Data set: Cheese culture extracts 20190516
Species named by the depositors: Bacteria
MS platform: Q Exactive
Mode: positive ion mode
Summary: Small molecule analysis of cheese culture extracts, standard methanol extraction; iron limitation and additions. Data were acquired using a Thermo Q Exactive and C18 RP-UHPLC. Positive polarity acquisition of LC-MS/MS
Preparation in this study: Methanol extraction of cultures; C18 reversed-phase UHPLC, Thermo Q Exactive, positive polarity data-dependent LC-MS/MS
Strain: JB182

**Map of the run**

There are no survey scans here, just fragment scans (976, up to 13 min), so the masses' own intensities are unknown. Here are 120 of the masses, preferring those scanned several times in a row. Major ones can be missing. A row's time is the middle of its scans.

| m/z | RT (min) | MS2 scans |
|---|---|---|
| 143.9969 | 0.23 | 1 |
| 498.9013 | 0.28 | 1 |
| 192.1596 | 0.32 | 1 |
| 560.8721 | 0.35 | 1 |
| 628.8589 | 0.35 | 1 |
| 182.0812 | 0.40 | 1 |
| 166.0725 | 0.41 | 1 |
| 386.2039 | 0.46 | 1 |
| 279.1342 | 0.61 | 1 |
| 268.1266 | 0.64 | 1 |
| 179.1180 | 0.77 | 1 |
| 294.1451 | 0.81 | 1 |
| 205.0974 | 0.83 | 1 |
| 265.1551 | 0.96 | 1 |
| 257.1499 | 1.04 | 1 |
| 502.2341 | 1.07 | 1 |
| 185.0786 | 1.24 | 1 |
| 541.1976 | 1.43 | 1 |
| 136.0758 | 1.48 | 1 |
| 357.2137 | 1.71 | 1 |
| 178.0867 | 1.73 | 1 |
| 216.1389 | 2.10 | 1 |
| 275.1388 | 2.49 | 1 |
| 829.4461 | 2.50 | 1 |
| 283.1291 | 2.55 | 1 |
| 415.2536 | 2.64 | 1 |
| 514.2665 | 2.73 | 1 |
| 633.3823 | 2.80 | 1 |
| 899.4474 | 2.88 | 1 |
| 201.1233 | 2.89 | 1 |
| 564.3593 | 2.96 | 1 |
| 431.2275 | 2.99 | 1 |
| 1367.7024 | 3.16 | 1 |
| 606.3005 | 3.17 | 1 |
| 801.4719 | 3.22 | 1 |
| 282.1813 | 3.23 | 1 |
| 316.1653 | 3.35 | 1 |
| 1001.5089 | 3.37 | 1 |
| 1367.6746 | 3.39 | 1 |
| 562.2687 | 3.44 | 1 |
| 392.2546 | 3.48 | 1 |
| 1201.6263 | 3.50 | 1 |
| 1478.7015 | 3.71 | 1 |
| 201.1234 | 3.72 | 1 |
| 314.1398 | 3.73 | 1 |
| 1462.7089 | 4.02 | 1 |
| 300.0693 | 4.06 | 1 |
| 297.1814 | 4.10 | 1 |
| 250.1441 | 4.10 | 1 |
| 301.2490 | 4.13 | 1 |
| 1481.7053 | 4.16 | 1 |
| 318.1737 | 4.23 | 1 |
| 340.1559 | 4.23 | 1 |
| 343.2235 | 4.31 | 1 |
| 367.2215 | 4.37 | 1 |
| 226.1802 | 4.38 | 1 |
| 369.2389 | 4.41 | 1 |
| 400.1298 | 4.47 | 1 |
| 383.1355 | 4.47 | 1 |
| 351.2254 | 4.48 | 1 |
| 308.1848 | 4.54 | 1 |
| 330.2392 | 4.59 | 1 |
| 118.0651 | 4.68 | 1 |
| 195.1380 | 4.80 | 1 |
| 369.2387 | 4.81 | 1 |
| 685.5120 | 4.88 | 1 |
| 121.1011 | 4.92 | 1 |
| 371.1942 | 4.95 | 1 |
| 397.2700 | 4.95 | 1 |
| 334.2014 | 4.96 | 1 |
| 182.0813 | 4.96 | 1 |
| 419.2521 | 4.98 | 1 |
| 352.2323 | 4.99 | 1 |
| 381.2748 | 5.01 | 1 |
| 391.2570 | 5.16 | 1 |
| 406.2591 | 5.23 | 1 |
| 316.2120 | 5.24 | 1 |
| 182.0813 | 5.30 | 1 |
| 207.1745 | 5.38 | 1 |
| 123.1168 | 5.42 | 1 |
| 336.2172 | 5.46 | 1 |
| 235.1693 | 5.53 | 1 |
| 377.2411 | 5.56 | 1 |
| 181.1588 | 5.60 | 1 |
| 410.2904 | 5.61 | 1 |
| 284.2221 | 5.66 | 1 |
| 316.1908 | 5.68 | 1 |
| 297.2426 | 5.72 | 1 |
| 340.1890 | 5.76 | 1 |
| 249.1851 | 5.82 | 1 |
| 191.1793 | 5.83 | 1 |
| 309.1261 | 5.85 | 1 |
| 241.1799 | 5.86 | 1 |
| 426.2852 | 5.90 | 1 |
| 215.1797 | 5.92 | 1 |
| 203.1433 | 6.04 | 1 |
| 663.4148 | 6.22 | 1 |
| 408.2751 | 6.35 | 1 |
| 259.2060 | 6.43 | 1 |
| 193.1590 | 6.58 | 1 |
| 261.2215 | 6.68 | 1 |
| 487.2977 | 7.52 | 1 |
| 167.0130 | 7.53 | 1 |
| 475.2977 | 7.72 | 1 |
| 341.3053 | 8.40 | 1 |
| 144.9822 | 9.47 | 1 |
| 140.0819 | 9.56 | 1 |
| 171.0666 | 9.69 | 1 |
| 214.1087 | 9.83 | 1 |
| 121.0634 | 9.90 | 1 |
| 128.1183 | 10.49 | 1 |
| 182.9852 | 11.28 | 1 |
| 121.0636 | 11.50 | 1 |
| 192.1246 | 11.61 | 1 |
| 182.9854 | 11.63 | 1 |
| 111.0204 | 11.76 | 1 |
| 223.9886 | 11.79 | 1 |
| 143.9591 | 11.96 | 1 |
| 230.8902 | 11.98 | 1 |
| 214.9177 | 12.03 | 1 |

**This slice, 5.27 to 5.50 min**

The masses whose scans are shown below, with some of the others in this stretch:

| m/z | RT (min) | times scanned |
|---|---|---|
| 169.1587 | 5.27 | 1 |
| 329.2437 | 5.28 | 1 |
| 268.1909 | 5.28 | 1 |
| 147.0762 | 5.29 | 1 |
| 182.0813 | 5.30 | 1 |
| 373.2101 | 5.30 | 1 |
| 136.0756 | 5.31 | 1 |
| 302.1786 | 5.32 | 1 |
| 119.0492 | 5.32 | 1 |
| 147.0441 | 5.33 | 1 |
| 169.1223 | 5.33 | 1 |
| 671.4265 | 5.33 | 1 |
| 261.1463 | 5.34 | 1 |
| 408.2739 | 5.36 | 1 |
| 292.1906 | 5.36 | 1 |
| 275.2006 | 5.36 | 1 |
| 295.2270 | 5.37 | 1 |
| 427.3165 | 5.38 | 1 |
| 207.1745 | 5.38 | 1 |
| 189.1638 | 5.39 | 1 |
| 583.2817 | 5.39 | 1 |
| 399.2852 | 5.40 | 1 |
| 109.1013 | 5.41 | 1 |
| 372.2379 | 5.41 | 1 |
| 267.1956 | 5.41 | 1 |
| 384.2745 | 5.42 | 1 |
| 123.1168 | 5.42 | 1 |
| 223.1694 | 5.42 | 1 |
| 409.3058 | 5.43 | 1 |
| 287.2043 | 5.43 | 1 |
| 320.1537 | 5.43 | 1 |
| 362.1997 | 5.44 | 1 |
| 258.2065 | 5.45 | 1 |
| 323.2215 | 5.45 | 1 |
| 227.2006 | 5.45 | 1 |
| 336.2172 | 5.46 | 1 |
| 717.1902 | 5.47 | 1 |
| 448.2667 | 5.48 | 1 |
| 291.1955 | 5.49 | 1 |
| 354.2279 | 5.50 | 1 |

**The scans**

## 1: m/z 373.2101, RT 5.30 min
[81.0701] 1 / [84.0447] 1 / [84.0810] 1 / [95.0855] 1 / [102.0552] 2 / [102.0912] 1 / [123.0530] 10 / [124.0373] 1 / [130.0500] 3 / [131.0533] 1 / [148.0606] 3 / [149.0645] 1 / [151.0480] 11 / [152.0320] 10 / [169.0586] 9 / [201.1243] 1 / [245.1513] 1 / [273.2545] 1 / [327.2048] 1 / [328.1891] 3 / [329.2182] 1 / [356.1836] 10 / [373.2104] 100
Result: Likely formula C19H30N2O4 ([M+Na]+, ion C19H30N2NaO4+). Class: Carboxylic acids and derivatives.
Peaks: 373.2104 C19H30N2NaO4+ precursor; 356.1836 C19H27NNaO4+ loss of NH3; 328.1891 C18H27NNaO3+ loss of CH3NO; 327.2048 C18H28N2NaO2+ loss of CH2O2; 245.1513 C14H22NaO2+; 169.0586 C5H10N2NaO3+; 152.0320 C5H7NNaO3+; 151.0480 C5H8N2NaO2+; 148.0606 C5H10NO4+; 130.0500 C5H8NO3+; 124.0373 C4H7NNaO2+; 123.0530 C4H8N2NaO+; 102.0912 C5H12NO+; 102.0552 C4H8NO2+; 95.0855 C7H11+; 84.0810 C5H10N+; 84.0447 C4H6NO+; 81.0701 C6H9+

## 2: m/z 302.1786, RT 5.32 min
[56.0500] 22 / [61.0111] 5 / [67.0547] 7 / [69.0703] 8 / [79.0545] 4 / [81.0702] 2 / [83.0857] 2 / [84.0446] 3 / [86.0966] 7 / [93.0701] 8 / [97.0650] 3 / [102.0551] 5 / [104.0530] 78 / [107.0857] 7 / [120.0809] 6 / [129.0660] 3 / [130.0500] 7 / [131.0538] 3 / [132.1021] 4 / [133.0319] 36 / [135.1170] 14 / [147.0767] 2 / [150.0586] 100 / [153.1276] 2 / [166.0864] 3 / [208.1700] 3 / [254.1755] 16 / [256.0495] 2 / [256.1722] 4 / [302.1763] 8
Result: Likely formula C15H27NO3S ([M+H]+, ion C15H28NO3S+).
Peaks: 302.1763 C15H28NO3S+ precursor; 254.1755 C14H24NO3+ loss of CH4S; 150.0586 C5H12NO2S+; 135.1170 C10H15+; 133.0319 C5H9O2S+; 132.1021 C6H14NO2+; 130.0500 C5H8NO3+; 120.0809 C8H10N+; 107.0857 C8H11+; 104.0530 C4H10NS+; 102.0551 C4H8NO2+; 93.0701 C7H9+; 86.0966 C5H12N+; 79.0545 C6H7+; 69.0703 C5H9+; 67.0547 C5H7+; 61.0111 C2H5S+; 56.0500 C3H6N+

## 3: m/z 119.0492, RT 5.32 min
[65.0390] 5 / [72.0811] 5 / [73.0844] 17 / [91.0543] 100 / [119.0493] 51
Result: Ion formula C8H7O+; adduct and structure open. May be an in-source fragment.
Peaks: 119.0493 C8H7O+ precursor; 91.0543 C7H7+ loss of CO; 65.0390 C5H5+ loss of C3H2O

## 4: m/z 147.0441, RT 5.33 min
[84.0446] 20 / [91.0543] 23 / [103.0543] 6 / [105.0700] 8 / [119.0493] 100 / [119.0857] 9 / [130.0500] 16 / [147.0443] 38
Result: Ion formula C9H7O2+; adduct and structure open. May be an in-source fragment.
Peaks: 147.0443 C9H7O2+ precursor; 119.0493 C8H7O+ loss of CO; 103.0543 C8H7+ loss of CO2; 91.0543 C7H7+ loss of C2O2

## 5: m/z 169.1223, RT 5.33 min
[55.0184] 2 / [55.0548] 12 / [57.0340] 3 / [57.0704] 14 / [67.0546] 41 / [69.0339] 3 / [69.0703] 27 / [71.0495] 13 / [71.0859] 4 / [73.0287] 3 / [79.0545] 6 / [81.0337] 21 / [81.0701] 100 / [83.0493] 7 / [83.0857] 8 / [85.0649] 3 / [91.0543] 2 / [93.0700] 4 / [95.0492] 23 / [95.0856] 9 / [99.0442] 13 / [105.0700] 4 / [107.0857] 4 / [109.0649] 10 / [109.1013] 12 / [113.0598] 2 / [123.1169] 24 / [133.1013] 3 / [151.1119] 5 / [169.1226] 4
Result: Ion formula C10H17O2+; adduct and structure open.
Peaks: 169.1226 C10H17O2+ precursor; 151.1119 C10H15O+ loss of H2O; 123.1169 C9H15+ loss of CH2O2; 109.1013 C8H13+ loss of C2H4O2; 109.0649 C7H9O+ loss of C3H8O; 99.0442 C5H7O2+ loss of C5H10; 95.0856 C7H11+ loss of C3H6O2; 95.0492 C6H7O+ loss of C4H10O; 93.0700 C7H9+ loss of C3H8O2; 83.0857 C6H11+ loss of C4H6O2; 83.0493 C5H7O+ loss of C5H10O; 81.0701 C6H9+ loss of C4H8O2; 81.0337 C5H5O+ loss of C5H12O; 79.0545 C6H7+ loss of C4H10O2; 71.0859 C5H11+ loss of C5H6O2; 71.0495 C4H7O+ loss of C6H10O; 69.0703 C5H9+; 67.0546 C5H7+; 57.0704 C4H9+; 55.0548 C4H7+

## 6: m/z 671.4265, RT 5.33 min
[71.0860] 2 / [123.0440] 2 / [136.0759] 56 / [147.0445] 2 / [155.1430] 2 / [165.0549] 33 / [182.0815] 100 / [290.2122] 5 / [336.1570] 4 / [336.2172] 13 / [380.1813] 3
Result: Ion formula C38H59N2O8+; adduct and structure open.
Peaks: 336.2172 C19H30NO4+; 290.2122 C18H28NO2+; 182.0815 C9H12NO3+; 165.0549 C9H9O3+; 136.0759 C8H10NO+

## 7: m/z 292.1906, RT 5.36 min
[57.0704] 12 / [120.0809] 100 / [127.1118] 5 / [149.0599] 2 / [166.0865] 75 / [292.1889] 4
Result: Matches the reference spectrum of Phe-C8:0. Formula C17H25NO3, ion [M+H]+, structure CCCCCCCC(=O)NC(Cc1ccccc1)C(=O)O.
Peaks: 292.1889 C17H26NO3+ precursor; 166.0865 C9H12NO2+ (*NC(Cc1ccccc1)C(=O)O); 149.0599 C9H9O2+ (*C(Cc1ccccc1)C(=O)O); 127.1118 C8H15O+ (*C(=O)CCCCCCC); 120.0809 C8H10N+ phenylalanine immonium; 57.0704 C4H9+ (*CCCC)

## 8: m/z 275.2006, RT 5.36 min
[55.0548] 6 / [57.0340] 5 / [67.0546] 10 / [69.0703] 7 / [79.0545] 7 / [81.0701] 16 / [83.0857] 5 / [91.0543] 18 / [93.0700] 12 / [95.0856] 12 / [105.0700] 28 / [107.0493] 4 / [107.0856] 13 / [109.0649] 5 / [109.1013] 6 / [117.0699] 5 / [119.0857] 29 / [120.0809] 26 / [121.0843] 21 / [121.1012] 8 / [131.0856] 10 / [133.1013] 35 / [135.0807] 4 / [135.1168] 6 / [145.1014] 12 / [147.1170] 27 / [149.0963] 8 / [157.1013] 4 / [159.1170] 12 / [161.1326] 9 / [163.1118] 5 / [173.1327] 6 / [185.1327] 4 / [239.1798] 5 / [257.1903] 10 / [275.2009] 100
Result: Lipid FA 18:4;O (C18H28O3, [M+H-H2O]+), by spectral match. Only the carbons, unsaturation and extra oxygens of the chain are known.
Peaks: 275.2009 C18H27O2+ precursor; 257.1903 C18H25O+ loss of H2O; 185.1327 C14H17+ loss of C4H10O2; 173.1327 C13H17+; 163.1118 C11H15O+; 161.1326 C12H17+; 159.1170 C12H15+; 157.1013 C12H13+; 149.0963 C10H13O+; 147.1170 C11H15+; 145.1014 C11H13+; 135.1168 C10H15+; 135.0807 C9H11O+; 133.1013 C10H13+; 131.0856 C10H11+; 121.1012 C9H13+; 119.0857 C9H11+; 117.0699 C9H9+; 109.1013 C8H13+; 109.0649 C7H9O+; 107.0856 C8H11+; 107.0493 C7H7O+; 105.0700 C8H9+; 95.0856 C7H11+; 93.0700 C7H9+; 91.0543 C7H7+; 83.0857 C6H11+; 81.0701 C6H9+; 79.0545 C6H7+; 69.0703 C5H9+; 67.0546 C5H7+; 57.0340 C3H5O+; 55.0548 C4H7+

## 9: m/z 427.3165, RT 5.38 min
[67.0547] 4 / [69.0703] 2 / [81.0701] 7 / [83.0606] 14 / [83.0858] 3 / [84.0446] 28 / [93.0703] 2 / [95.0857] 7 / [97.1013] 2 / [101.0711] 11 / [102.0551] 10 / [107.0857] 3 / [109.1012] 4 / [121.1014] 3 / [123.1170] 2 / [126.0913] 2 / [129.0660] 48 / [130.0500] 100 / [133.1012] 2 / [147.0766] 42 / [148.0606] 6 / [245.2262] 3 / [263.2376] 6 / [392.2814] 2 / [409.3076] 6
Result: Likely formula C23H42N2O5 ([M+H]+, ion C23H43N2O5+). Class: Carboxylic acids and derivatives.
Peaks: 409.3076 C23H41N2O4+ loss of H2O; 263.2376 C18H31O+; 148.0606 C5H10NO4+; 147.0766 C5H11N2O3+; 130.0500 C5H8NO3+; 129.0660 C5H9N2O2+; 102.0551 C4H8NO2+; 101.0711 C4H9N2O+; 95.0857 C7H11+; 84.0446 C4H6NO+; 83.0606 C4H7N2+; 81.0701 C6H9+

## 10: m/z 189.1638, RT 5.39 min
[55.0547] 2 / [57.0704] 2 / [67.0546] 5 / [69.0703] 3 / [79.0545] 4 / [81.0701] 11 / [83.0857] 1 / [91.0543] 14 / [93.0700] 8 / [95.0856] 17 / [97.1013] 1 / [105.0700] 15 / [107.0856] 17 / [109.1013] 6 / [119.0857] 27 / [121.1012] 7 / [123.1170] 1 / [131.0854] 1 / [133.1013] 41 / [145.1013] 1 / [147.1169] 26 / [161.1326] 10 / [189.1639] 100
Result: Ion formula C14H21+; adduct and structure open.
Peaks: 189.1639 C14H21+ precursor; 161.1326 C12H17+ loss of C2H4; 147.1169 C11H15+ loss of C3H6; 133.1013 C10H13+ loss of C4H8; 121.1012 C9H13+ loss of C5H8; 119.0857 C9H11+ loss of C5H10; 109.1013 C8H13+ loss of C6H8; 107.0856 C8H11+ loss of C6H10; 105.0700 C8H9+ loss of C6H12; 95.0856 C7H11+ loss of C7H10; 93.0700 C7H9+ loss of C7H12; 91.0543 C7H7+ loss of C7H14; 81.0701 C6H9+; 79.0545 C6H7+; 69.0703 C5H9+; 67.0546 C5H7+; 57.0704 C4H9+; 55.0547 C4H7+

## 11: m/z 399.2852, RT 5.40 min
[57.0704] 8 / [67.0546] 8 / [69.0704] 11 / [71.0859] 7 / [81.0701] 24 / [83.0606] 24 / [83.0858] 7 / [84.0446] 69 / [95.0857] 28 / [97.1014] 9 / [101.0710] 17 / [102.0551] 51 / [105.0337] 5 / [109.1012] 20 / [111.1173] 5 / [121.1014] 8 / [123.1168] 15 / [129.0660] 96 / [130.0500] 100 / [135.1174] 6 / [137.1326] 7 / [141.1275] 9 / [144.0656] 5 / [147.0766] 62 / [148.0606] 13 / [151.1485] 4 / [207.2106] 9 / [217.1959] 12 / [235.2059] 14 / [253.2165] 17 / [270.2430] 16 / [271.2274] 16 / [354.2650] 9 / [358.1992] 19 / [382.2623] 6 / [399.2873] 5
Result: Likely formula C21H38N2O5 ([M+H]+, ion C21H39N2O5+).
Peaks: 399.2873 C21H39N2O5+ precursor; 354.2650 C20H36NO4+ loss of CH3NO; 271.2274 C16H31O3+; 270.2430 C16H32NO2+; 253.2165 C16H29O2+; 235.2059 C16H27O+; 217.1959 C16H25+; 207.2106 C15H27+; 151.1485 C11H19+; 148.0606 C5H10NO4+; 147.0766 C5H11N2O3+; 144.0656 C6H10NO3+; 141.1275 C9H17O+; 137.1326 C10H17+; 135.1174 C10H15+; 130.0500 C5H8NO3+; 129.0660 C5H9N2O2+; 123.1168 C9H15+; 121.1014 C9H13+; 111.1173 C8H15+; 109.1012 C8H13+; 105.0337 C7H5O+; 102.0551 C4H8NO2+; 101.0710 C4H9N2O+; 97.1014 C7H13+; 95.0857 C7H11+; 84.0446 C4H6NO+; 83.0858 C6H11+; 83.0606 C4H7N2+; 81.0701 C6H9+; 71.0859 C5H11+; 69.0704 C5H9+; 67.0546 C5H7+; 57.0704 C4H9+
Structure candidates for C21H38N2O5 [M+H]+, most likely first: CCCCCCCC(=O)CCCCCCCC(=O)NC(CCC(N)=O)C(=O)O (in silico) (0.04); CCCCCCCCC(=O)CCCCCCC(=O)NC(CCC(N)=O)C(=O)O (in silico) (0.03); CCCCCC(=O)CCCCCCCCCC(=O)NC(CCC(N)=O)C(=O)O (in silico) (0.03); something else (0.90)

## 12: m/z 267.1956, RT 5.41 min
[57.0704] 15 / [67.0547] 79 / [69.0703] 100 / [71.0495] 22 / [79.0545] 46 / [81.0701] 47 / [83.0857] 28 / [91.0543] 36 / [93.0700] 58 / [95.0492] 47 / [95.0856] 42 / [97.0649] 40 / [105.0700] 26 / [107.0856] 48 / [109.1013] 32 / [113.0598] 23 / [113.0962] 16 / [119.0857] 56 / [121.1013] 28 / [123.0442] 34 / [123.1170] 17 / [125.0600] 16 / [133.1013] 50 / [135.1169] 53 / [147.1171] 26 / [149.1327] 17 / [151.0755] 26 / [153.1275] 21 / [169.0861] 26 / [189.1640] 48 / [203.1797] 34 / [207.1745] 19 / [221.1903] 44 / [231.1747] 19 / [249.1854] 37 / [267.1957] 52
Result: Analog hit: FA 18:3;O | [M+H]+ | delta -28.0313 | -C2H4. 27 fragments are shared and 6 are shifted. So [M+H]+ of C16H26O3. The formula is firmer than the structure.
Peaks: 267.1957 C16H27O3+ precursor; 249.1854 C16H25O2+ loss of H2O; 231.1747 C16H23O+ loss of 2 H2O; 221.1903 C15H25O+ loss of CH2O2; 149.1327 C11H17+; 147.1171 C11H15+; 135.1169 C10H15+; 133.1013 C10H13+; 123.1170 C9H15+; 121.1013 C9H13+; 119.0857 C9H11+; 109.1013 C8H13+; 107.0856 C8H11+; 105.0700 C8H9+; 97.0649 C6H9O+; 95.0856 C7H11+; 95.0492 C6H7O+; 93.0700 C7H9+; 91.0543 C7H7+; 83.0857 C6H11+; 81.0701 C6H9+; 79.0545 C6H7+; 71.0495 C4H7O+; 69.0703 C5H9+; 67.0547 C5H7+; 57.0704 C4H9+

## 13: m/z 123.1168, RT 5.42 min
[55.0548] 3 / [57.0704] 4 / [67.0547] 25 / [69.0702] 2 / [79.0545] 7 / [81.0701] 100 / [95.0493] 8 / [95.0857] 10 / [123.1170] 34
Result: Ion formula C9H15+; adduct and structure open.
Peaks: 123.1170 C9H15+ precursor; 95.0857 C7H11+ loss of C2H4; 81.0701 C6H9+ loss of C3H6; 79.0545 C6H7+ loss of C3H8; 67.0547 C5H7+ loss of C4H8

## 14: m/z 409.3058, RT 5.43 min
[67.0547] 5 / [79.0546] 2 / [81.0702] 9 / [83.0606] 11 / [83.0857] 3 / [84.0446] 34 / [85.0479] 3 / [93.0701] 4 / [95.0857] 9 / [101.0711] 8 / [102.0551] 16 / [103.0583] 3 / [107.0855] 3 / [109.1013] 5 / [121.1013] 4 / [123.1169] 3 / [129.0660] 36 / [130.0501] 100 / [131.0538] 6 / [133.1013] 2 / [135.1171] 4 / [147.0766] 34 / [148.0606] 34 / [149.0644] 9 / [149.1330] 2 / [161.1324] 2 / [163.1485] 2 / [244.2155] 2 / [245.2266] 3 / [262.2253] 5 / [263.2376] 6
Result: Appears at about the same time as scan 9, and together they fit one molecule, C23H42N2O5, as [M+H]+ there and [M+H-H2O]+ here. That would make the ion C23H41N2O4+.
Peaks: 263.2376 C18H31O+; 148.0606 C5H10NO4+; 147.0766 C5H11N2O3+; 130.0501 C5H8NO3+; 129.0660 C5H9N2O2+; 121.1013 C9H13+; 109.1013 C8H13+; 102.0551 C4H8NO2+; 101.0711 C4H9N2O+; 95.0857 C7H11+; 93.0701 C7H9+; 84.0446 C4H6NO+; 83.0606 C4H7N2+; 81.0702 C6H9+; 67.0547 C5H7+

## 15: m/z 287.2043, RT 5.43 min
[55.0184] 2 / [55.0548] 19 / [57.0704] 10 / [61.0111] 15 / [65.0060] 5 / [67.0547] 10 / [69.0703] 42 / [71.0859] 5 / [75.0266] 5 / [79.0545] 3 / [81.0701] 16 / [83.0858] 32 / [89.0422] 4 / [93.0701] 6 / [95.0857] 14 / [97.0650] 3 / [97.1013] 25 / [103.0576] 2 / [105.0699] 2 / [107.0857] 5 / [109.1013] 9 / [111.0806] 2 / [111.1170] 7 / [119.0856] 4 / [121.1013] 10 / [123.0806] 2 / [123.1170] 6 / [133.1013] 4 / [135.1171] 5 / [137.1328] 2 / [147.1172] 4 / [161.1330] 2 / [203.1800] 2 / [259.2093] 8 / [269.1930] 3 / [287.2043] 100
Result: Tentative composition C16H31O2S+. This ion alone may not settle the call.
Peaks: 287.2043 C16H31O2S+ precursor; 269.1930 C16H29OS+ loss of H2O; 259.2093 C15H31OS+ loss of CO; 203.1800 C15H23+; 147.1172 C11H15+; 137.1328 C10H17+; 135.1171 C10H15+; 133.1013 C10H13+; 123.1170 C9H15+; 123.0806 C8H11O+; 121.1013 C9H13+; 119.0856 C9H11+; 111.1170 C8H15+; 111.0806 C7H11O+; 109.1013 C8H13+; 107.0857 C8H11+; 105.0699 C8H9+; 103.0576 C5H11S+; 97.1013 C7H13+; 97.0650 C6H9O+; 95.0857 C7H11+; 93.0701 C7H9+; 89.0422 C4H9S+; 83.0858 C6H11+; 81.0701 C6H9+; 79.0545 C6H7+; 75.0266 C3H7S+; 71.0859 C5H11+; 69.0703 C5H9+; 67.0547 C5H7+; 65.0060 CH5OS+; 61.0111 C2H5S+; 57.0704 C4H9+; 55.0548 C4H7+; 55.0184 C3H3O+

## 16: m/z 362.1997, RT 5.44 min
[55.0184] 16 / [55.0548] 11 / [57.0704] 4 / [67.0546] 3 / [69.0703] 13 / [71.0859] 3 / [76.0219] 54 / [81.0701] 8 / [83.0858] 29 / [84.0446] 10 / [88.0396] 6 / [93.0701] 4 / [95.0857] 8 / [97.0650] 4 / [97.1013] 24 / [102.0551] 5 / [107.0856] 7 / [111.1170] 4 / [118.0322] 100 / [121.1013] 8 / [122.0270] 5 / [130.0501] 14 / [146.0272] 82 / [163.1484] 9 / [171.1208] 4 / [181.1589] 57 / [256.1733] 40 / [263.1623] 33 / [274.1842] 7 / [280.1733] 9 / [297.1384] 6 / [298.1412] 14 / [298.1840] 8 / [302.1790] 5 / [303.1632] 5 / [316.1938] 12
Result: Likely formula C17H31NO5S ([M+H]+, ion C17H32NO5S+).
Peaks: 316.1938 C16H30NO3S+ loss of CH2O2; 303.1632 C15H27O4S+ loss of C2H5NO; 302.1790 C15H28NO3S+ loss of C2H4O2; 298.1840 C16H28NO2S+ loss of CH2O2 + H2O; 280.1733 C16H26NOS+; 274.1842 C14H28NO2S+ loss of C3H4O3; 256.1733 C14H26NOS+; 181.1589 C12H21O+; 163.1484 C12H19+; 146.0272 C5H8NO2S+; 130.0501 C5H8NO3+; 122.0270 C3H8NO2S+; 121.1013 C9H13+; 118.0322 C4H8NOS+; 107.0856 C8H11+; 102.0551 C4H8NO2+; 97.1013 C7H13+; 97.0650 C6H9O+; 95.0857 C7H11+; 93.0701 C7H9+; 88.0396 C3H6NO2+; 84.0446 C4H6NO+; 83.0858 C6H11+; 81.0701 C6H9+; 76.0219 C2H6NS+; 69.0703 C5H9+; 55.0548 C4H7+; 55.0184 C3H3O+
Structure candidates for C17H31NO5S [M+H]+, most likely first: CCCCCCCCCC(CC(=O)O)SCC(NC(C)=O)C(=O)O (in silico) (0.11); CCCCCCCCCC(O)CC(=O)SCC(NC(C)=O)C(=O)O (in silico) (0.07); something else (0.82)

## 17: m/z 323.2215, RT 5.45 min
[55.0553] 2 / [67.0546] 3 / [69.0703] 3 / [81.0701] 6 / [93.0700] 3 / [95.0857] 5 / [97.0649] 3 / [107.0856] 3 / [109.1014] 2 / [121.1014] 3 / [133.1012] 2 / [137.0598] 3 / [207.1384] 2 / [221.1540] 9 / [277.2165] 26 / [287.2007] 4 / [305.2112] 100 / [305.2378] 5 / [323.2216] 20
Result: Ion formula C19H31O4+; adduct and structure open.
Peaks: 323.2216 C19H31O4+ precursor; 305.2112 C19H29O3+ loss of H2O; 277.2165 C18H29O2+ loss of CH2O2; 221.1540 C14H21O2+; 95.0857 C7H11+; 81.0701 C6H9+

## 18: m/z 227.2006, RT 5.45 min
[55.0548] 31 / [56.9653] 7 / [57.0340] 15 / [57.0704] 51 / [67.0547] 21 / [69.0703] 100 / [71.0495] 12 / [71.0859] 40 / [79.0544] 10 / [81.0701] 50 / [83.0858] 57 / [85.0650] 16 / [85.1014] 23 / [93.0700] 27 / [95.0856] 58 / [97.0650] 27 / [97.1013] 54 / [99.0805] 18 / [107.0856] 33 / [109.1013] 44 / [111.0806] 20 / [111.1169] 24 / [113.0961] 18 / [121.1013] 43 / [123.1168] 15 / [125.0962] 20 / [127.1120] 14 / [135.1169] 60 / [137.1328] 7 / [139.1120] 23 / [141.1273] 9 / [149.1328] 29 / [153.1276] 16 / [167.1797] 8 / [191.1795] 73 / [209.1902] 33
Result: Ion formula C14H27O2+; adduct and structure open.
Peaks: 209.1902 C14H25O+ loss of H2O; 191.1795 C14H23+ loss of 2 H2O; 167.1797 C12H23+ loss of C2H4O2; 153.1276 C10H17O+ loss of C4H10O; 149.1328 C11H17+; 141.1273 C9H17O+ loss of C5H10O; 139.1120 C9H15O+ loss of C5H12O; 137.1328 C10H17+ loss of C4H10O2; 127.1120 C8H15O+; 125.0962 C8H13O+; 123.1168 C9H15+; 121.1013 C9H13+; 113.0961 C7H13O+; 111.1169 C8H15+; 111.0806 C7H11O+; 109.1013 C8H13+; 107.0856 C8H11+; 99.0805 C6H11O+; 97.1013 C7H13+; 97.0650 C6H9O+; 95.0856 C7H11+; 93.0700 C7H9+; 85.1014 C6H13+; 85.0650 C5H9O+; 83.0858 C6H11+; 81.0701 C6H9+; 79.0544 C6H7+; 71.0859 C5H11+; 71.0495 C4H7O+; 69.0703 C5H9+; 67.0547 C5H7+; 57.0704 C4H9+; 57.0340 C3H5O+; 55.0548 C4H7+

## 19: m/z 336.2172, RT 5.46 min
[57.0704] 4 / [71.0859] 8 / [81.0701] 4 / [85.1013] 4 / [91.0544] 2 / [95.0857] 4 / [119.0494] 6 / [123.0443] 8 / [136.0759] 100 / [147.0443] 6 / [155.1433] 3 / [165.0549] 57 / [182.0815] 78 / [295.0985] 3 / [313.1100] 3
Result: Neutral formula C19H29NO4 ([M+H]+); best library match C10:0 N-Acyl Tyrosine, SMILES CCCCCCCCCC(=O)NC(Cc1ccc(O)cc1)C(=O)O.
Peaks: 182.0815 C9H12NO3+ (*NC(Cc1ccc(O)cc1)C(=O)O); 165.0549 C9H9O3+ (*C(Cc1ccc(O)cc1)C(=O)O); 155.1433 C10H19O+ (*C(=O)CCCCCCCCC); 147.0443 C9H7O2+; 136.0759 C8H10NO+ tyrosine immonium; 123.0443 C7H7O2+; 119.0494 C8H7O+; 95.0857 C7H11+; 91.0544 C7H7+ benzyl/tropylium; 85.1013 C6H13+ (*CCCCCC); 81.0701 C6H9+; 71.0859 C5H11+ (*CCCCC); 57.0704 C4H9+ (*CCCC)

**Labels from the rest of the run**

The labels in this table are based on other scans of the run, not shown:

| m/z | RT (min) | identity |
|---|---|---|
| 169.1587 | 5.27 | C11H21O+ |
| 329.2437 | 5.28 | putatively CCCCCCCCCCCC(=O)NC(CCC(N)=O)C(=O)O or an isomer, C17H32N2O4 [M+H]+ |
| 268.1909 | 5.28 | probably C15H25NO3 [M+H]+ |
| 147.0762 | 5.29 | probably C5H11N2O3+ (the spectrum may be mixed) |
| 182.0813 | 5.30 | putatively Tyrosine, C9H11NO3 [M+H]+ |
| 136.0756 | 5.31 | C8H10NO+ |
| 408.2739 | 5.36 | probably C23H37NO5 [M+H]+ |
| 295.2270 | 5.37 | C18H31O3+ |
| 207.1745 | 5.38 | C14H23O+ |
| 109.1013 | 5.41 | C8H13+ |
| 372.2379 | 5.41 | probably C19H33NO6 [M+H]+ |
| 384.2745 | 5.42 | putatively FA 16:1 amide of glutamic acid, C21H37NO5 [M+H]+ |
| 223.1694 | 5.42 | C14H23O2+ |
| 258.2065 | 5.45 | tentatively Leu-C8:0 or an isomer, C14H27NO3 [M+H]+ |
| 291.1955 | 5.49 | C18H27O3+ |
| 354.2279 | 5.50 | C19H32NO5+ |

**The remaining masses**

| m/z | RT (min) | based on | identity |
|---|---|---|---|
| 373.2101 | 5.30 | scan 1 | probably C19H30N2O4 [M+Na]+ |
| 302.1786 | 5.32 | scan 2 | probably C15H27NO3S [M+H]+ |
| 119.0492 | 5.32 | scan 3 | C8H7O+ |
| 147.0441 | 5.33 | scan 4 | C9H7O2+ |
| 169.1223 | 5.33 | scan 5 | C10H17O2+ |
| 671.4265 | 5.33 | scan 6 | C38H59N2O8+ |
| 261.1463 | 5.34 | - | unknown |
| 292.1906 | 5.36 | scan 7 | putatively Phe-C8:0, C17H25NO3 [M+H]+ |
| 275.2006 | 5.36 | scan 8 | putatively FA 18:4;O, C18H28O3 [M+H-H2O]+ |
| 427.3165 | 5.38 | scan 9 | probably C23H42N2O5 [M+H]+ |
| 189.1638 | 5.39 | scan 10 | C14H21+ |
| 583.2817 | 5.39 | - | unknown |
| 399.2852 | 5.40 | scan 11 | probably C21H38N2O5 [M+H]+ |
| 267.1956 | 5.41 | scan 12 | probably C16H26O3 [M+H]+ |
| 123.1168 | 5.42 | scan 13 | C9H15+ |
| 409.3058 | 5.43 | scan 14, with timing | probably [M+H-H2O]+ of the molecule that gives 427.3165 (C23H42N2O5) |
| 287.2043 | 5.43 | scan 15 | tentatively C16H31O2S+ |
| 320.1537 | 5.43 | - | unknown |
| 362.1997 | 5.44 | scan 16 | probably C17H31NO5S [M+H]+ |
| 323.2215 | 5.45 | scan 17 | C19H31O4+ |
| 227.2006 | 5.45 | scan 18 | C14H27O2+ |
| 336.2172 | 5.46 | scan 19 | putatively C10:0 N-Acyl Tyrosine, C19H29NO4 [M+H]+ |
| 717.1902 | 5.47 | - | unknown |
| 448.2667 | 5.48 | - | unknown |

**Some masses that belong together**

- At 5.38 min, 2 masses probably come from one molecule, C23H42N2O5: 427.3165 [M+H]+ and 409.3058 [M+H-H2O]+.